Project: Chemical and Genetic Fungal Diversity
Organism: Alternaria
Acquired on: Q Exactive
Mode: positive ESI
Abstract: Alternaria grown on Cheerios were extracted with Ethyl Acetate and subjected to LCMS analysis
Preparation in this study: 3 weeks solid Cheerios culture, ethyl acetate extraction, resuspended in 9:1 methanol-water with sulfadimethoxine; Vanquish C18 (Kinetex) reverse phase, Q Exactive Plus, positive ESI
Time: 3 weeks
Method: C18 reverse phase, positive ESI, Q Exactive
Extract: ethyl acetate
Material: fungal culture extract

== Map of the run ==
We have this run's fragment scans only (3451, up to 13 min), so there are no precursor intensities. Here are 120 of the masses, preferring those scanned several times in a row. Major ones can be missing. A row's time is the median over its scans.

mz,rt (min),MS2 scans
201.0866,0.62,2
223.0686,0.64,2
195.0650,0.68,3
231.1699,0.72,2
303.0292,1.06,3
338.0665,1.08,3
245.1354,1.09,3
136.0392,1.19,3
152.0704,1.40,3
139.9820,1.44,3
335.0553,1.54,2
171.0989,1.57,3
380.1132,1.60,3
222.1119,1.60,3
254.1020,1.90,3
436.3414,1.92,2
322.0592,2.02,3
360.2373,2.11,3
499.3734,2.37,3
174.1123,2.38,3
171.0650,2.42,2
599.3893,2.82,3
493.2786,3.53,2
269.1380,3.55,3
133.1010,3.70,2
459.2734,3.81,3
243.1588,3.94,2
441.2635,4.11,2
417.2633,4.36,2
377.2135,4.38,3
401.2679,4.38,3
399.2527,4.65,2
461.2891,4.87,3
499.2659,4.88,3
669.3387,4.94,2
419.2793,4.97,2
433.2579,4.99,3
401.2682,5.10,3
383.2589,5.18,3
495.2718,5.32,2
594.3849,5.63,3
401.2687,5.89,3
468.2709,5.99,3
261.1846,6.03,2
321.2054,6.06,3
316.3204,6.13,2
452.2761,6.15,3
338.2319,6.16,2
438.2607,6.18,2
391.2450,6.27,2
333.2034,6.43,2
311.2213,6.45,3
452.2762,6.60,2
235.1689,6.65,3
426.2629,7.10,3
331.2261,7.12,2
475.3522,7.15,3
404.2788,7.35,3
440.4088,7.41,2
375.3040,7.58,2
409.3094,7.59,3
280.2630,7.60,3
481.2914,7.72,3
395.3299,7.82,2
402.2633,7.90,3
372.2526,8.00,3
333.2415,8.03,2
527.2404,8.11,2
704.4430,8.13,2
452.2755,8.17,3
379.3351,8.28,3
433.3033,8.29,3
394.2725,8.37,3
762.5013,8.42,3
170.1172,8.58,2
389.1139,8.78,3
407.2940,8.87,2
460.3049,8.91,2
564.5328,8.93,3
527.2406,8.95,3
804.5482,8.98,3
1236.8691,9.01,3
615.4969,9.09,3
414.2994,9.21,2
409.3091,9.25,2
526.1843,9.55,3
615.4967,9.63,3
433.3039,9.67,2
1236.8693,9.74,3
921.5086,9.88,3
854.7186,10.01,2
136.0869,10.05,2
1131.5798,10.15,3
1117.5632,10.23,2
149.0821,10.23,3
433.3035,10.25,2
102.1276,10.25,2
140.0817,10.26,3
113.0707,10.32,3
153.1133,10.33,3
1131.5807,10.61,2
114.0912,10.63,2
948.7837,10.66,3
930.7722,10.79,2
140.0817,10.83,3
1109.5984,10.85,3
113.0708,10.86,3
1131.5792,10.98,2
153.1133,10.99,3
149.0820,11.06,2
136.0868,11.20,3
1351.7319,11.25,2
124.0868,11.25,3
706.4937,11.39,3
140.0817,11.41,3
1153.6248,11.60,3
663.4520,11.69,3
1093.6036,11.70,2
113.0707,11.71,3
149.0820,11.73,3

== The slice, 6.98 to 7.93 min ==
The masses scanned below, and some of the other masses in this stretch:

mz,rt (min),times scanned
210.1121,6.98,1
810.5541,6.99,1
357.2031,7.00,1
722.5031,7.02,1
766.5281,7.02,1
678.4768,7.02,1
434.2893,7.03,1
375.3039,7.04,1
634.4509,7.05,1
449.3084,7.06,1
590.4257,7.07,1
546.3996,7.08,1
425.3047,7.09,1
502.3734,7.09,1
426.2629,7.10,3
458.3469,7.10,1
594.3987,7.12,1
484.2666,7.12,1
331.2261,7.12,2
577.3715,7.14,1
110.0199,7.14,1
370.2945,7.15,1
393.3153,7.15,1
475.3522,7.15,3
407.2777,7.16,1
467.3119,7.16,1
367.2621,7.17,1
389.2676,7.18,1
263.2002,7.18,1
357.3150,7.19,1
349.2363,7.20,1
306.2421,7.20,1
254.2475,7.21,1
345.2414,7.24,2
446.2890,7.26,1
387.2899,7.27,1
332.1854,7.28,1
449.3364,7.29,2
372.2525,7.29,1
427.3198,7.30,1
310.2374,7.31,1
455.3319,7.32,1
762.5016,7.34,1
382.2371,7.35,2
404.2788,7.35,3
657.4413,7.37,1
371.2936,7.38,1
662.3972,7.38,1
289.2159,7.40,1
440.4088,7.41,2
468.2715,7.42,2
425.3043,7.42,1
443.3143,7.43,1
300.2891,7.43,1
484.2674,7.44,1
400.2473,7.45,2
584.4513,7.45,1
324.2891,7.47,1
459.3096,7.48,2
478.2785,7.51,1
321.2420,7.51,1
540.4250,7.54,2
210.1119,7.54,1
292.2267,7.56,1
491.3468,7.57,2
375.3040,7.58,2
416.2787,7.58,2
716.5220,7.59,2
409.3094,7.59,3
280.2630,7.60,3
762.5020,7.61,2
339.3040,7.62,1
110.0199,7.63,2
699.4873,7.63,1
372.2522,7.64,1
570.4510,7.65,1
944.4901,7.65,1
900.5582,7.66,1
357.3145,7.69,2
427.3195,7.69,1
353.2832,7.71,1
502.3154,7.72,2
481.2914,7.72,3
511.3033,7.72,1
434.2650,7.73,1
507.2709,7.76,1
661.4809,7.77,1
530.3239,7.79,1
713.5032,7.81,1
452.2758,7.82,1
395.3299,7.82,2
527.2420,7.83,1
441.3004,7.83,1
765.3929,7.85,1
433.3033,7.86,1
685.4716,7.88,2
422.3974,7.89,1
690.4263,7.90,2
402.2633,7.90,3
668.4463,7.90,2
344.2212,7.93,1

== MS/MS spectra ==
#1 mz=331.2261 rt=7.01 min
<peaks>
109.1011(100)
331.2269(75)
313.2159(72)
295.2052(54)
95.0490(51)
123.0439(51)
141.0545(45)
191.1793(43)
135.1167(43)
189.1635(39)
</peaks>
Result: Fragments: 313.2159 C21H29O2+, 295.2052 C21H27O+, 109.1011 C8H13+. Ion formula C21H31O3+; adduct and structure open.

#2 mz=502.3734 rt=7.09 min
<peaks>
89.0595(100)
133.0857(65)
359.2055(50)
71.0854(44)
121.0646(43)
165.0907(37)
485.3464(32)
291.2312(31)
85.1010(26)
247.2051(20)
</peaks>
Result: Fragment formulas: 359.2055 C18H31O7+, 165.0907 C10H13O2+, 121.0646 C8H9O+, 71.0854 C5H11+. Ion formula C27H52NO7+; adduct and structure open.

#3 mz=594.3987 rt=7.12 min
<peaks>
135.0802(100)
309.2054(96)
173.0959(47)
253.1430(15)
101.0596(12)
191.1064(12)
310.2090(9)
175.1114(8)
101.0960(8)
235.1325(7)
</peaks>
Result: Fragments: 309.2054 C18H29O4+, 253.1430 C14H21O4+, 191.1064 C12H15O2+, 173.0959 C12H13O+, 135.0802 C9H11O+, 101.0596 C5H9O2+. Ion C33H56NO8+, likely [M+NH4]+ of C33H52O8; structure open.
Possible structures for C33H52O8 [M+NH4]+ (probability):
- CCCCOCCOCC(O)COc1ccc(C(C)(C)c2ccc(OCC(O)COCCOCCCC)cc2)cc1 (in silico) 21%
- something else 79%

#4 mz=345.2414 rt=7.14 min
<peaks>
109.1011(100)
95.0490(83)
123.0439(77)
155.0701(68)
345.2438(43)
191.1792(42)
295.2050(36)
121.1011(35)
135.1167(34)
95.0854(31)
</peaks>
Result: Fragment formulas: 109.1011 C8H13+, 95.0490 C6H7O+. Ion formula C22H33O3+; adduct and structure open. Likely class: Prenol lipids.

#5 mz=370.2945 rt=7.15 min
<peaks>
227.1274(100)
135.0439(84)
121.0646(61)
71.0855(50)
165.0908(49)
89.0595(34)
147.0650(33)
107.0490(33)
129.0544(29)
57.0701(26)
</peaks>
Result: Ion C21H40NO4+, likely [M+NH4]+ of C21H36O4; structure open.

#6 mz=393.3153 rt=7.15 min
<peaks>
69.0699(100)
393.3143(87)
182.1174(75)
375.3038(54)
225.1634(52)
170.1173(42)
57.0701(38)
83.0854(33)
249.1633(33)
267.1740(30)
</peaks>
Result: Peaks explained: 375.3038 C28H39+, 249.1633 C19H21+, 225.1634 C17H21+, 83.0854 C6H11+, 69.0699 C5H9+, 57.0701 C4H9+. Ion formula C28H41O+; adduct and structure open.

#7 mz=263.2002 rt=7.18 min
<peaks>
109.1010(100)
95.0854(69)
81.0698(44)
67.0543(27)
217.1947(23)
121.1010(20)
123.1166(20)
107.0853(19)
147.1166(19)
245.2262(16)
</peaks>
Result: Peaks explained: 217.1947 C16H25+, 123.1166 C9H15+, 109.1010 C8H13+, 95.0854 C7H11+, 81.0698 C6H9+, 67.0543 C5H7+. Ion formula C17H27O2+; adduct and structure open. Likely class: Fatty Acyls.

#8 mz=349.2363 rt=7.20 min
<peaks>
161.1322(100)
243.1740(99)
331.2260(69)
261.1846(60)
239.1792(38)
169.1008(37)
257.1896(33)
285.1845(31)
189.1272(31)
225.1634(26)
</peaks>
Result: Fragment formulas: 331.2260 C21H31O3+, 243.1740 C17H23O+, 161.1322 C12H17+. Ion formula C21H33O4+; adduct and structure open.

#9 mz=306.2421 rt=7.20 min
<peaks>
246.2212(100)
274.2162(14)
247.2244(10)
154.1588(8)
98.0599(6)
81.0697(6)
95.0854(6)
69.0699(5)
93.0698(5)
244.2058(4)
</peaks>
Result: Assigned ions: 274.2162 C18H28NO+, 246.2212 C17H28N+, 154.1588 C10H20N+, 98.0599 C5H8NO+. Ion formula C19H32NO2+; adduct and structure open.

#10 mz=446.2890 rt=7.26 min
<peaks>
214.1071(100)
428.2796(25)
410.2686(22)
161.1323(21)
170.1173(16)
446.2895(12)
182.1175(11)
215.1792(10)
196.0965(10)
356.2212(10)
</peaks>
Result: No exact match. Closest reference: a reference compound, CCC(C)c1c(O)c(C(=O)C2C3C(C)CC(C)CC3C=CC2C2(C)OC2C)c(O)n1C ([M+H]+ 430.2952), shifted by +15.9949 (+O). 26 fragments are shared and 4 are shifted. Likely C26H39NO5, observed as [M+H]+. Treat the relationship as a lead only.

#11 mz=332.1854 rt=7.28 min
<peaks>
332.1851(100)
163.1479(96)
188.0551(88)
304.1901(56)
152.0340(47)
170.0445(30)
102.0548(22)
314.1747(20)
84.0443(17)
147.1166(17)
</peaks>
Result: Fragment formulas: 304.1901 C18H26NO3+, 163.1479 C12H19+. Ion formula C19H26NO4+; adduct and structure open.

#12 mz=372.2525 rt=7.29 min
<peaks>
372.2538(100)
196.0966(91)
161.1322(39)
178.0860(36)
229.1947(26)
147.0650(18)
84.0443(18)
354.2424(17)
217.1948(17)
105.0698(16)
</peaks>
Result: Fragment formulas: 196.0966 C10H14NO3+, 161.1322 C12H17+. Ion C23H34NO3+, likely [M+H]+ of C23H33NO3; structure open.

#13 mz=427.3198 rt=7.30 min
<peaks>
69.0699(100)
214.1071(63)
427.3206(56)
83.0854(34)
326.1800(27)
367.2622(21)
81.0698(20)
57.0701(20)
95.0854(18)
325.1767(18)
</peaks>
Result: Assigned ions: 367.2622 C25H35O2+, 83.0854 C6H11+, 81.0698 C6H9+, 69.0699 C5H9+. Ion formula C28H43O3+; adduct and structure open.

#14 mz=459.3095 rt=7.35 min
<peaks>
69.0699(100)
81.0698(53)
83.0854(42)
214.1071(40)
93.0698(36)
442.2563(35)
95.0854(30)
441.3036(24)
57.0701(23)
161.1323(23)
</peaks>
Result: Fragments: 93.0698 C7H9+, 83.0854 C6H11+, 81.0698 C6H9+, 69.0699 C5H9+. Ion formula C28H43O5+; adduct and structure open.
Possible structures for C28H42O5 [M+H]+ (probability):
- Chaxine B, CC(C)C(C)C=CC(C)C1CCC2C(=CC(=O)OC3(C)CCC(O)CC3=O)C(=O)CCC21C 13%
- CC(C)C(C)C=CC(C)C1CC(=O)C2(O)C3=C(CCC12C)C1(C)CCC(O)CC12OC2C3O 11%
- CC(C)C(C)C=CC(C)C1CCC2(C3=CC(O)C4CC(O)CCC4(C)C3=O)OC(=O)CC12C 9%
- CC(C)C(C)C=CC(C)C1CCC2(O)C3=CC(=O)C45CC(O)CCC4(C)C3(CCC12C)OO5 (in silico) 8%
- something else 59%

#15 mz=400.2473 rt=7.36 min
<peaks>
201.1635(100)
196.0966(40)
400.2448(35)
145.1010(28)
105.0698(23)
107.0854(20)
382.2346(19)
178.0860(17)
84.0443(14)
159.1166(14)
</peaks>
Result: Assigned ions: 201.1635 C15H21+, 196.0966 C10H14NO3+, 178.0860 C10H12NO2+, 145.1010 C11H13+, 107.0854 C8H11+, 105.0698 C8H9+. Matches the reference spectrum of Altersetin. Formula C24H33NO4, ion [M+H]+, structure CC=CC=CC1C=CC2CC(C)CCC2C1(C)C(O)=C1C(=O)C(C(C)O)N=C1O. Could also be CC=CC=CC1C=CC2CC(C)CCC2C1(C)C(=O)c1c(O)[nH]c(C(C)O)c1O.

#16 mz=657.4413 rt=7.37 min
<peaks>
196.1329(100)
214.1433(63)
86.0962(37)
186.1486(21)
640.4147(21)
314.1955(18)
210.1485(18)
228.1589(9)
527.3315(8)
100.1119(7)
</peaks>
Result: Assigned product ions: 214.1433 C11H20NO3+, 196.1329 C11H18NO2+, 86.0962 C5H12N+. Ion C33H61N4O9+, likely [M+NH4]+ of C33H57N3O9; structure open.
Possible structures for C33H57N3O9 [M+NH4]+ (probability):
- Enniatin B, CC(C)C1OC(=O)C(C(C)C)N(C)C(=O)C(C(C)C)OC(=O)C(C(C)C)N(C)C(=O)C(C(C)C)OC(=O)C(C(C)C)N(C)C1=O 13%
- CCC(C)C1C(=O)OC(C(C)C)C(=O)N(C)C(C(C)C)C(=O)OC(C(C)C)C(=O)N(C)C(CC)C(=O)OC(C(C)C)C(=O)N1C (in silico) 4%
- CCC(C)C1C(=O)OC(C(C)C)C(=O)N(C)C(C(C)CC)C(=O)OC(C(C)C)C(=O)N(C)C(C)C(=O)OC(C(C)C)C(=O)N1C 4%
- something else 79%

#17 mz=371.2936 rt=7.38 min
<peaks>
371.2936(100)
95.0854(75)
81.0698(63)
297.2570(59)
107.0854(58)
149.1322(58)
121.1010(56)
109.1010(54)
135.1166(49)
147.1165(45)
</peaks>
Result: Fragment formulas: 95.0854 C7H11+, 81.0698 C6H9+. Ion formula C25H39O2+; adduct and structure open.

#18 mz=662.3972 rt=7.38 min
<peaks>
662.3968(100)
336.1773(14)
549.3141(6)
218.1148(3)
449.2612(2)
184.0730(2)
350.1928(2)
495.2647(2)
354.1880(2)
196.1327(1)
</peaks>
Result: Appears at about the same time as scan 16, and together they fit one molecule, C33H57N3O9, as [M+NH4]+ there and [M+Na]+ here. So this ion is probably C33H57N3NaO9+.

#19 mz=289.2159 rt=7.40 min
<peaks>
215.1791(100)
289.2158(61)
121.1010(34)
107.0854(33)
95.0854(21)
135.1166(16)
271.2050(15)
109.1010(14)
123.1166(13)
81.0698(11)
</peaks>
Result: Assigned ions: 215.1791 C16H23+, 107.0854 C8H11+, 95.0854 C7H11+. Ion formula C19H29O2+; adduct and structure open.

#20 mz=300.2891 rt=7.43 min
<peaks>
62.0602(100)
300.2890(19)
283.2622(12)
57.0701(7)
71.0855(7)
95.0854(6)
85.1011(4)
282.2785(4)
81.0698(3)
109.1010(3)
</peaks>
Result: [M+H]+, C18H37NO2, C(CCCCCCCC)CCCCCCC(=O)NCCO, Palmitoylethanolamide [level 2] Lipid shorthand: NAE 16:0. Chain, branch and double-bond positions are not determined.

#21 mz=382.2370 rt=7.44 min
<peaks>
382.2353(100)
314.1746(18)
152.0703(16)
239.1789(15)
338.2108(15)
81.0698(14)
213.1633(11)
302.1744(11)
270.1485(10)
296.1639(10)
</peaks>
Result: Assigned ions: 338.2108 C22H28NO2+, 314.1746 C19H24NO3+, 239.1789 C18H23+, 152.0703 C8H10NO2+. Ion formula C24H32NO3+; adduct and structure open.

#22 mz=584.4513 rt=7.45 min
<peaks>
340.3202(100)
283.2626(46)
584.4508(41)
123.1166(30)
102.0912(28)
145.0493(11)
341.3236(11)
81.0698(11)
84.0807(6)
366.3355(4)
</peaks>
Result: Peaks explained: 340.3202 C21H42NO2+, 283.2626 C18H35O2+, 123.1166 C9H15+. Ion C33H62NO7+, likely [M+H]+ of C33H61NO7; structure open.
Possible structures for C33H61NO7 [M+H]+ (probability):
- CCCCCCCCCCCCCCCC(=O)OCCN1C(C)(C)CC(OC(=O)CCC(=O)OCCO)CC1(C)C (in silico) 19%
- something else 81%

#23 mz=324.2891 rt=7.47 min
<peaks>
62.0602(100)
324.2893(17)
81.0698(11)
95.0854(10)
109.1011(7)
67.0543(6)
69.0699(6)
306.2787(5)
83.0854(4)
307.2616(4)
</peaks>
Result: Assigned ions: 81.0698 C6H9+, 62.0602 C2H8NO+. [M+H]+ of NAE 18:2, C20H37NO2.

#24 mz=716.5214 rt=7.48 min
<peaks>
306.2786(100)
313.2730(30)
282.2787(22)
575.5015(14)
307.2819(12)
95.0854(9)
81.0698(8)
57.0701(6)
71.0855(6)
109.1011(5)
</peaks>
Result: Peaks explained: 313.2730 C19H37O3+, 306.2786 C20H36NO+, 282.2787 C18H36NO+. [M+H]+ of PE 34:2, C39H74NO8P.

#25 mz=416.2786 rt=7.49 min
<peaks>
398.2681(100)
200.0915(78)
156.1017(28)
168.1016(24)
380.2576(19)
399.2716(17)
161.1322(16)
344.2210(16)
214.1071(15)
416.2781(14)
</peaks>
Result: Fragments: 398.2681 C25H36NO3+, 200.0915 C9H14NO4+, 168.1016 C9H14NO2+, 156.1017 C8H14NO2+. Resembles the [M+H]+ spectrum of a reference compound (CCC(C)c1c(O)c(C(=O)C2C3C(C)CC(C)CC3C=CC2C2(C)OC2C)c(O)n1C, m/z 430.2952); the precursor differs by -CH2. (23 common, 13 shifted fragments) Formula C25H37NO4, [M+H]+. Likely change: one CH2 fewer (demethylated form or lower homolog). The formula is firmer than the structure.

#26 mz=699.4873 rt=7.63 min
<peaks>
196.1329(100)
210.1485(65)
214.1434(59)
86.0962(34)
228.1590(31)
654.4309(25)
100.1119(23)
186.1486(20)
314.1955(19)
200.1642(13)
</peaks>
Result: Neutral losses: C2H7N to 654.4309. Fragments: 210.1485 C12H20NO2+, 196.1329 C11H18NO2+. Tentative composition C36H67N4O9+.

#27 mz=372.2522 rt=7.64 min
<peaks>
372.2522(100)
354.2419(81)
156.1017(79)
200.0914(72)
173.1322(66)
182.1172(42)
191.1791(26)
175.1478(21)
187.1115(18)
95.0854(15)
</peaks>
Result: Neutral losses: H2O to 354.2419. Ion C23H34NO3+, likely [M+H]+ of C23H33NO3; structure open. A better scan would help confirm this.

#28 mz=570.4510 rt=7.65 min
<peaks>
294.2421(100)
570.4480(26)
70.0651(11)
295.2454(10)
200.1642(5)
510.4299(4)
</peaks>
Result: Tentative formulas, best first: C36H60NO4+ 0.88. Under C36H60NO4+: fragments: 510.4299 C34H56NO2+, 294.2421 C18H32NO2+, 200.1642 C11H22NO2+.

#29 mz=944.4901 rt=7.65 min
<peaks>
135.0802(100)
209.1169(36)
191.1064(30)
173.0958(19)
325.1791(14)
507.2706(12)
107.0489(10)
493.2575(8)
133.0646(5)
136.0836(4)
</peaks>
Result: Assigned product ions: 325.1791 C21H25O3+, 209.1169 C12H17O3+, 191.1064 C12H15O2+, 173.0958 C12H13O+, 135.0802 C9H11O+, 107.0489 C7H7O+. Ion C57H70NO11+, likely [M+NH4]+ of C57H66O11; structure open.
Possible structures for C57H66O11 [M+NH4]+ (probability):
- CC(C)(c1ccc(OCC(O)CO)cc1)c1ccc(OCC(O)COc2ccc(C(C)(C)c3ccc(OCC(O)COc4ccc(C(C)(C)c5ccc(OCC6CO6)cc5)cc4)cc3)cc2)cc1 (in silico) 16%
- something else 84%

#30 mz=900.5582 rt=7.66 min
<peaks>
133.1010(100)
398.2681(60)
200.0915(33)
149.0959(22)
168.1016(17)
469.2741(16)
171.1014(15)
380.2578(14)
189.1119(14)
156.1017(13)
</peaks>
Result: Small ions: 171.1014 C9H15O3+, 156.1017 C8H14NO2+, 149.0959 C10H13O+, 133.1010 C10H13+.

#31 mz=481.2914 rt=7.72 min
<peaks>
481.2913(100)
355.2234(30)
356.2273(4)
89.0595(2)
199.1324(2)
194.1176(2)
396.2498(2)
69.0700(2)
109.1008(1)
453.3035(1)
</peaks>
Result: Assigned ions: 355.2234 C21H32NaO3+, 199.1324 C11H19O3+, 69.0700 C5H9+. Ion C28H42NaO5+, likely [M+Na]+ of C28H42O5; structure open. Likely class: Prenol lipids.

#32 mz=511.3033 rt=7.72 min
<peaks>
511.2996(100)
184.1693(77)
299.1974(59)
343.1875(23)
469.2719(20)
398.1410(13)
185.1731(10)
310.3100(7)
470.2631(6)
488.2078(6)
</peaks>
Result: Fragments: 343.1875 C19H28NaO4+, 299.1974 C18H28NaO2+. Tentative composition C29H44NaO6+.

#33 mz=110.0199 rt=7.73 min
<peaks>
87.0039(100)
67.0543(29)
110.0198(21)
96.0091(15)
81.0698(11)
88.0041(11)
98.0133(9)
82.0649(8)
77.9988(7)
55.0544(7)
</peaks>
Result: Reads as inorganic or metal-containing ion. A better scan would help confirm this.

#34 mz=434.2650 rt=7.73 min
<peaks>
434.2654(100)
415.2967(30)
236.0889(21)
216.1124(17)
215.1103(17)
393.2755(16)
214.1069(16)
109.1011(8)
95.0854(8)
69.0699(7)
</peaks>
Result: Ion formula C26H37NNaO3+; adduct and structure open. Another ion of the same compound would help confirm this.

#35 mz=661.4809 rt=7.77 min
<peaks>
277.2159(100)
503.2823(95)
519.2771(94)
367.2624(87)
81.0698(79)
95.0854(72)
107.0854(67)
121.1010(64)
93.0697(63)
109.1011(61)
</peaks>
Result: Small ions: 109.1011 C8H13+, 107.0854 C8H11+, 95.0854 C7H11+, 93.0697 C7H9+, 81.0698 C6H9+.

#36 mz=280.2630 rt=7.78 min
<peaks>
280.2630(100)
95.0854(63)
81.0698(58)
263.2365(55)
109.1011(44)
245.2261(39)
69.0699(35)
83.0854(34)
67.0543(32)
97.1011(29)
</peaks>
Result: Neutral losses: NH3 to 263.2365, H2O + NH3 to 245.2261. Peaks explained: 263.2365 C18H31O+, 95.0854 C7H11+, 81.0698 C6H9+. Tentatively the lipid FA 18:2 amide (C18H33NO, [M+H]+).

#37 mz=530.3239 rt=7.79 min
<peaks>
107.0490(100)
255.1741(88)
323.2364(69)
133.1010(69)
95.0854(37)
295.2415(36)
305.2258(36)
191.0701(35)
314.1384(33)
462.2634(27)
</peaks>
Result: Fragments: 323.2364 C23H31O+, 255.1741 C18H23O+, 107.0490 C7H7O+. Ion C34H44NO4+, likely [M+H]+ of C34H43NO4; structure open.

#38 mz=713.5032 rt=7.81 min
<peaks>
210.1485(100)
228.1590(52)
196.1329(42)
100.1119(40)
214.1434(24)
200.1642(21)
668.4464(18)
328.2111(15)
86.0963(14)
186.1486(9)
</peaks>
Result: Neutral losses: C2H7N to 668.4464. Small ions: 100.1119 C6H14N+, 86.0963 C5H12N+. Tentative formulas, best first: C37H69N4O9+ 0.12.

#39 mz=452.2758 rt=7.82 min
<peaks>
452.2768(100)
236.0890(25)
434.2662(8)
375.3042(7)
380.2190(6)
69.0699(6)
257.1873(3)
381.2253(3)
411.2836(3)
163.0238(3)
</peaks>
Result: Neutral losses: H2O to 434.2662. Assigned ions: 434.2662 C26H37NNaO3+, 380.2190 C22H31NNaO3+, 236.0890 C10H15NNaO4+, 69.0699 C5H9+. [M+Na]+ of C26H39NO4; probably Antibiotic PF 1052, CCC(C)C1C(=O)C(=C(O)C2C3C(C)CC(C)CC3C=CC2C2(C)OC2C)C(=O)N1C or a near isomer.
Possible structures for C26H39NO4 [M+Na]+ (probability):
- Antibiotic PF 1052, CCC(C)C1C(=O)C(=C(O)C2C3C(C)CC(C)CC3C=CC2C2(C)OC2C)C(=O)N1C 26%
- C=C(C(C)O)C1C=CC2CC(C)CC(C)C2C1C(O)=C1C(=O)C(C(C)CC)N(C)C1=O 4%
- something else 70%

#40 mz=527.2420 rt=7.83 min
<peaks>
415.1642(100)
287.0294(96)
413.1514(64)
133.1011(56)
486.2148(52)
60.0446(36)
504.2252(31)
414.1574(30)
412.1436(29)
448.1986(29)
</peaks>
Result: Small ions: 133.1011 C10H13+, 60.0446 C2H6NO+.

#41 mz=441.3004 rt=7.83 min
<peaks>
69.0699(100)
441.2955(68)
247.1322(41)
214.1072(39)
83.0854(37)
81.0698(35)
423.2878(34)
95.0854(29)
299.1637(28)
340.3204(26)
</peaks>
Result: Small ions: 95.0854 C7H11+, 83.0854 C6H11+, 81.0698 C6H9+, 69.0699 C5H9+.

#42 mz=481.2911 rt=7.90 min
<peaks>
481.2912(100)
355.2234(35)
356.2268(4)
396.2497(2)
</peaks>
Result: Ion C28H42NaO5+, likely [M+Na]+ of C28H42O5; structure open.

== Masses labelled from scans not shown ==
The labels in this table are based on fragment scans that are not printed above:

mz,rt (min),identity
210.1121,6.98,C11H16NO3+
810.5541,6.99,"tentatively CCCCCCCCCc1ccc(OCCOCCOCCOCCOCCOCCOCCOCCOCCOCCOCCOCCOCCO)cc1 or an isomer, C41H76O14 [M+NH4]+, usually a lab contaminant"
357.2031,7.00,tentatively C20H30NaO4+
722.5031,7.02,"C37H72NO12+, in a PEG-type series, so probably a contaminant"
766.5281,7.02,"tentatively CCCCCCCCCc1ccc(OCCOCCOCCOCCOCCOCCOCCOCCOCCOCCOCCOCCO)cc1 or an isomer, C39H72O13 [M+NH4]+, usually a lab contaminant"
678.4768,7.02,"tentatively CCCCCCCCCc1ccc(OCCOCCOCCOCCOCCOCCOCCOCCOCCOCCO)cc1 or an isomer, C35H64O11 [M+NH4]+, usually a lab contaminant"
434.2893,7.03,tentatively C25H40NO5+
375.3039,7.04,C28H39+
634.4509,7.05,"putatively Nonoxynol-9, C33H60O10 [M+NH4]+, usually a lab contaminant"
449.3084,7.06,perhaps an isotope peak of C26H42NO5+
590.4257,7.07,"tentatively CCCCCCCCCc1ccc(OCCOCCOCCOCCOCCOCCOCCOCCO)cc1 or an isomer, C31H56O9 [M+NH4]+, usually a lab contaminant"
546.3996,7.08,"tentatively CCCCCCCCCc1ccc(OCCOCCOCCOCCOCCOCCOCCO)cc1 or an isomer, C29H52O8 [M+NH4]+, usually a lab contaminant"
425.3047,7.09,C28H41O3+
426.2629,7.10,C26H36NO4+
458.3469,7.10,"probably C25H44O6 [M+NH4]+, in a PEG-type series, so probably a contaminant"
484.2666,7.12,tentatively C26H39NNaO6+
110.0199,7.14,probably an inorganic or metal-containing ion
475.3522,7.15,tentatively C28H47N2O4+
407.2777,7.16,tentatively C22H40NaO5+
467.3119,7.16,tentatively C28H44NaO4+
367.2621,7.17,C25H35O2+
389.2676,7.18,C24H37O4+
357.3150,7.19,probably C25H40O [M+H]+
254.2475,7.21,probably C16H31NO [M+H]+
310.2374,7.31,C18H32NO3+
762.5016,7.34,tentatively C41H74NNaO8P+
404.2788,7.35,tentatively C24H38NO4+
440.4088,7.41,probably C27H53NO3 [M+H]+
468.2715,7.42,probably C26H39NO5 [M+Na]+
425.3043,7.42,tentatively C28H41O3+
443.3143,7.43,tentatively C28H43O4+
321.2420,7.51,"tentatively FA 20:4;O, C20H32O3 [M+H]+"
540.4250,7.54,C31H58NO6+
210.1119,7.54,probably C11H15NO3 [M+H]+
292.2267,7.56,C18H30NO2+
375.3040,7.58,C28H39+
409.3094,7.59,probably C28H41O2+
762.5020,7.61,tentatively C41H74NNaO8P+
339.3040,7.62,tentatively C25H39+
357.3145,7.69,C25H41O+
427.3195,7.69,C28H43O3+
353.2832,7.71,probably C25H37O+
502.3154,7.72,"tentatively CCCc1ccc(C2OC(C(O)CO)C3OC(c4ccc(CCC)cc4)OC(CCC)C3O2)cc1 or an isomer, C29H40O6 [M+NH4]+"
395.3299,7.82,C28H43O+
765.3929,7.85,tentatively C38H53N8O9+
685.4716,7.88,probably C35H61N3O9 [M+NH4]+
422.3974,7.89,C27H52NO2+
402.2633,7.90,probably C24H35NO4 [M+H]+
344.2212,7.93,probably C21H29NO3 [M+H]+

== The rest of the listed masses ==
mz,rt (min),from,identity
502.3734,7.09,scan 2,"C27H52NO7+, in a PEG-type series, so probably a contaminant"
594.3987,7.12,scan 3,probably C33H52O8 [M+NH4]+
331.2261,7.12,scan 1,C21H31O3+
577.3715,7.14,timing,probably [M+H]+ of the molecule that gives 594.3987 (C33H52O8)
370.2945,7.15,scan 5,probably C21H36O4 [M+NH4]+
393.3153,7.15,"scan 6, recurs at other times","C28H41O+ (perhaps background, or a peak's tail)"
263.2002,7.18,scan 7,C17H27O2+
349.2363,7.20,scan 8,C21H33O4+
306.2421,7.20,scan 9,C19H32NO2+
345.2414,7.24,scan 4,C22H33O3+
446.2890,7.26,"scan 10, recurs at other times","probably C26H39NO5 [M+H]+ (perhaps background, or a peak's tail)"
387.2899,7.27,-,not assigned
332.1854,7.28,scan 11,C19H26NO4+
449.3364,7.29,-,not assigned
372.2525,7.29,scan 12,probably C23H33NO3 [M+H]+
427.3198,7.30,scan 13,C28H43O3+
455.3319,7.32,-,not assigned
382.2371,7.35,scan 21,C24H32NO3+
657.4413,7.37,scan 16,probably C33H57N3O9 [M+NH4]+
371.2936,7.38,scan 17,C25H39O2+
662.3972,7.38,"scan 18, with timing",probably [M+Na]+ of the molecule that gives 657.4413 (C33H57N3O9)
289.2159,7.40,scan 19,C19H29O2+
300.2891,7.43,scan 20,"putatively Palmitoylethanolamide or an isomer, C18H37NO2 [M+H]+"
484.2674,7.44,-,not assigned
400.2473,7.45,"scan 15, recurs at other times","putatively Altersetin or an isomer, C24H33NO4 [M+H]+ (perhaps background, or a peak's tail)"
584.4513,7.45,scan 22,probably C33H61NO7 [M+H]+
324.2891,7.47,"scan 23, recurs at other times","NAE 18:2, C20H37NO2 [M+H]+ (perhaps background, or a peak's tail)"
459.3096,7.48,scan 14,C28H43O5+
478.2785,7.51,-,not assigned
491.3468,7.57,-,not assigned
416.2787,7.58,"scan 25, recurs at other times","probably C25H37NO4 [M+H]+ (perhaps background, or a peak's tail)"
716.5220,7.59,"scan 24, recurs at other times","PE 34:2, C39H74NO8P [M+H]+ (perhaps background, or a peak's tail)"
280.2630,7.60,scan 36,"tentatively FA 18:2 amide, C18H33NO [M+H]+"
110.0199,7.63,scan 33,probably an inorganic or metal-containing ion
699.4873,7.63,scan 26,tentatively C36H67N4O9+
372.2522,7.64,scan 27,probably C23H33NO3 [M+H]+
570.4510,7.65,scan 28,not assigned
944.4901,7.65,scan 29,probably C57H66O11 [M+NH4]+
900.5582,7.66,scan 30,not assigned
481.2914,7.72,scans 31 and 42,probably C28H42O5 [M+Na]+
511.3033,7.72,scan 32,tentatively C29H44NaO6+
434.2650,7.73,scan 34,probably C26H37NNaO3+
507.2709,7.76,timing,probably [M+Na]+ of the molecule that gives 502.3154 (C29H40O6)
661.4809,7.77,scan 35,not assigned
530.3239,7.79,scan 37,probably C34H43NO4 [M+H]+
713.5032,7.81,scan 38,not assigned
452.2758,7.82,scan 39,"likely Antibiotic PF 1052 or an isomer, C26H39NO4 [M+Na]+"
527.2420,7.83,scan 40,not assigned
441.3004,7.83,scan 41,not assigned
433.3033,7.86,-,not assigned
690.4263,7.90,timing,probably [M+Na]+ of the molecule that gives 685.4716 (C35H61N3O9)
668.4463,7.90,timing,probably [M+H]+ of the molecule that gives 685.4716 (C35H61N3O9)

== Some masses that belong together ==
- At 7.12 min, 2 masses probably come from one molecule, C33H52O8: 594.3987 [M+NH4]+ and 577.3715 [M+H]+.
- At 7.37 min, 2 masses probably come from one molecule, C33H57N3O9: 657.4413 [M+NH4]+ and 662.3972 [M+Na]+.
- At 7.72 min, 2 masses probably come from one molecule, tentatively CCCc1ccc(C2OC(C(O)CO)C3OC(c4ccc(CCC)cc4)OC(CCC)C3O2)cc1 or an isomer (C29H40O6): 502.3154 [M+NH4]+ and 507.2709 [M+Na]+.
- At 7.88 min, 3 masses probably come from one molecule, C35H61N3O9: 685.4716 [M+NH4]+, 668.4463 [M+H]+ and 690.4263 [M+Na]+.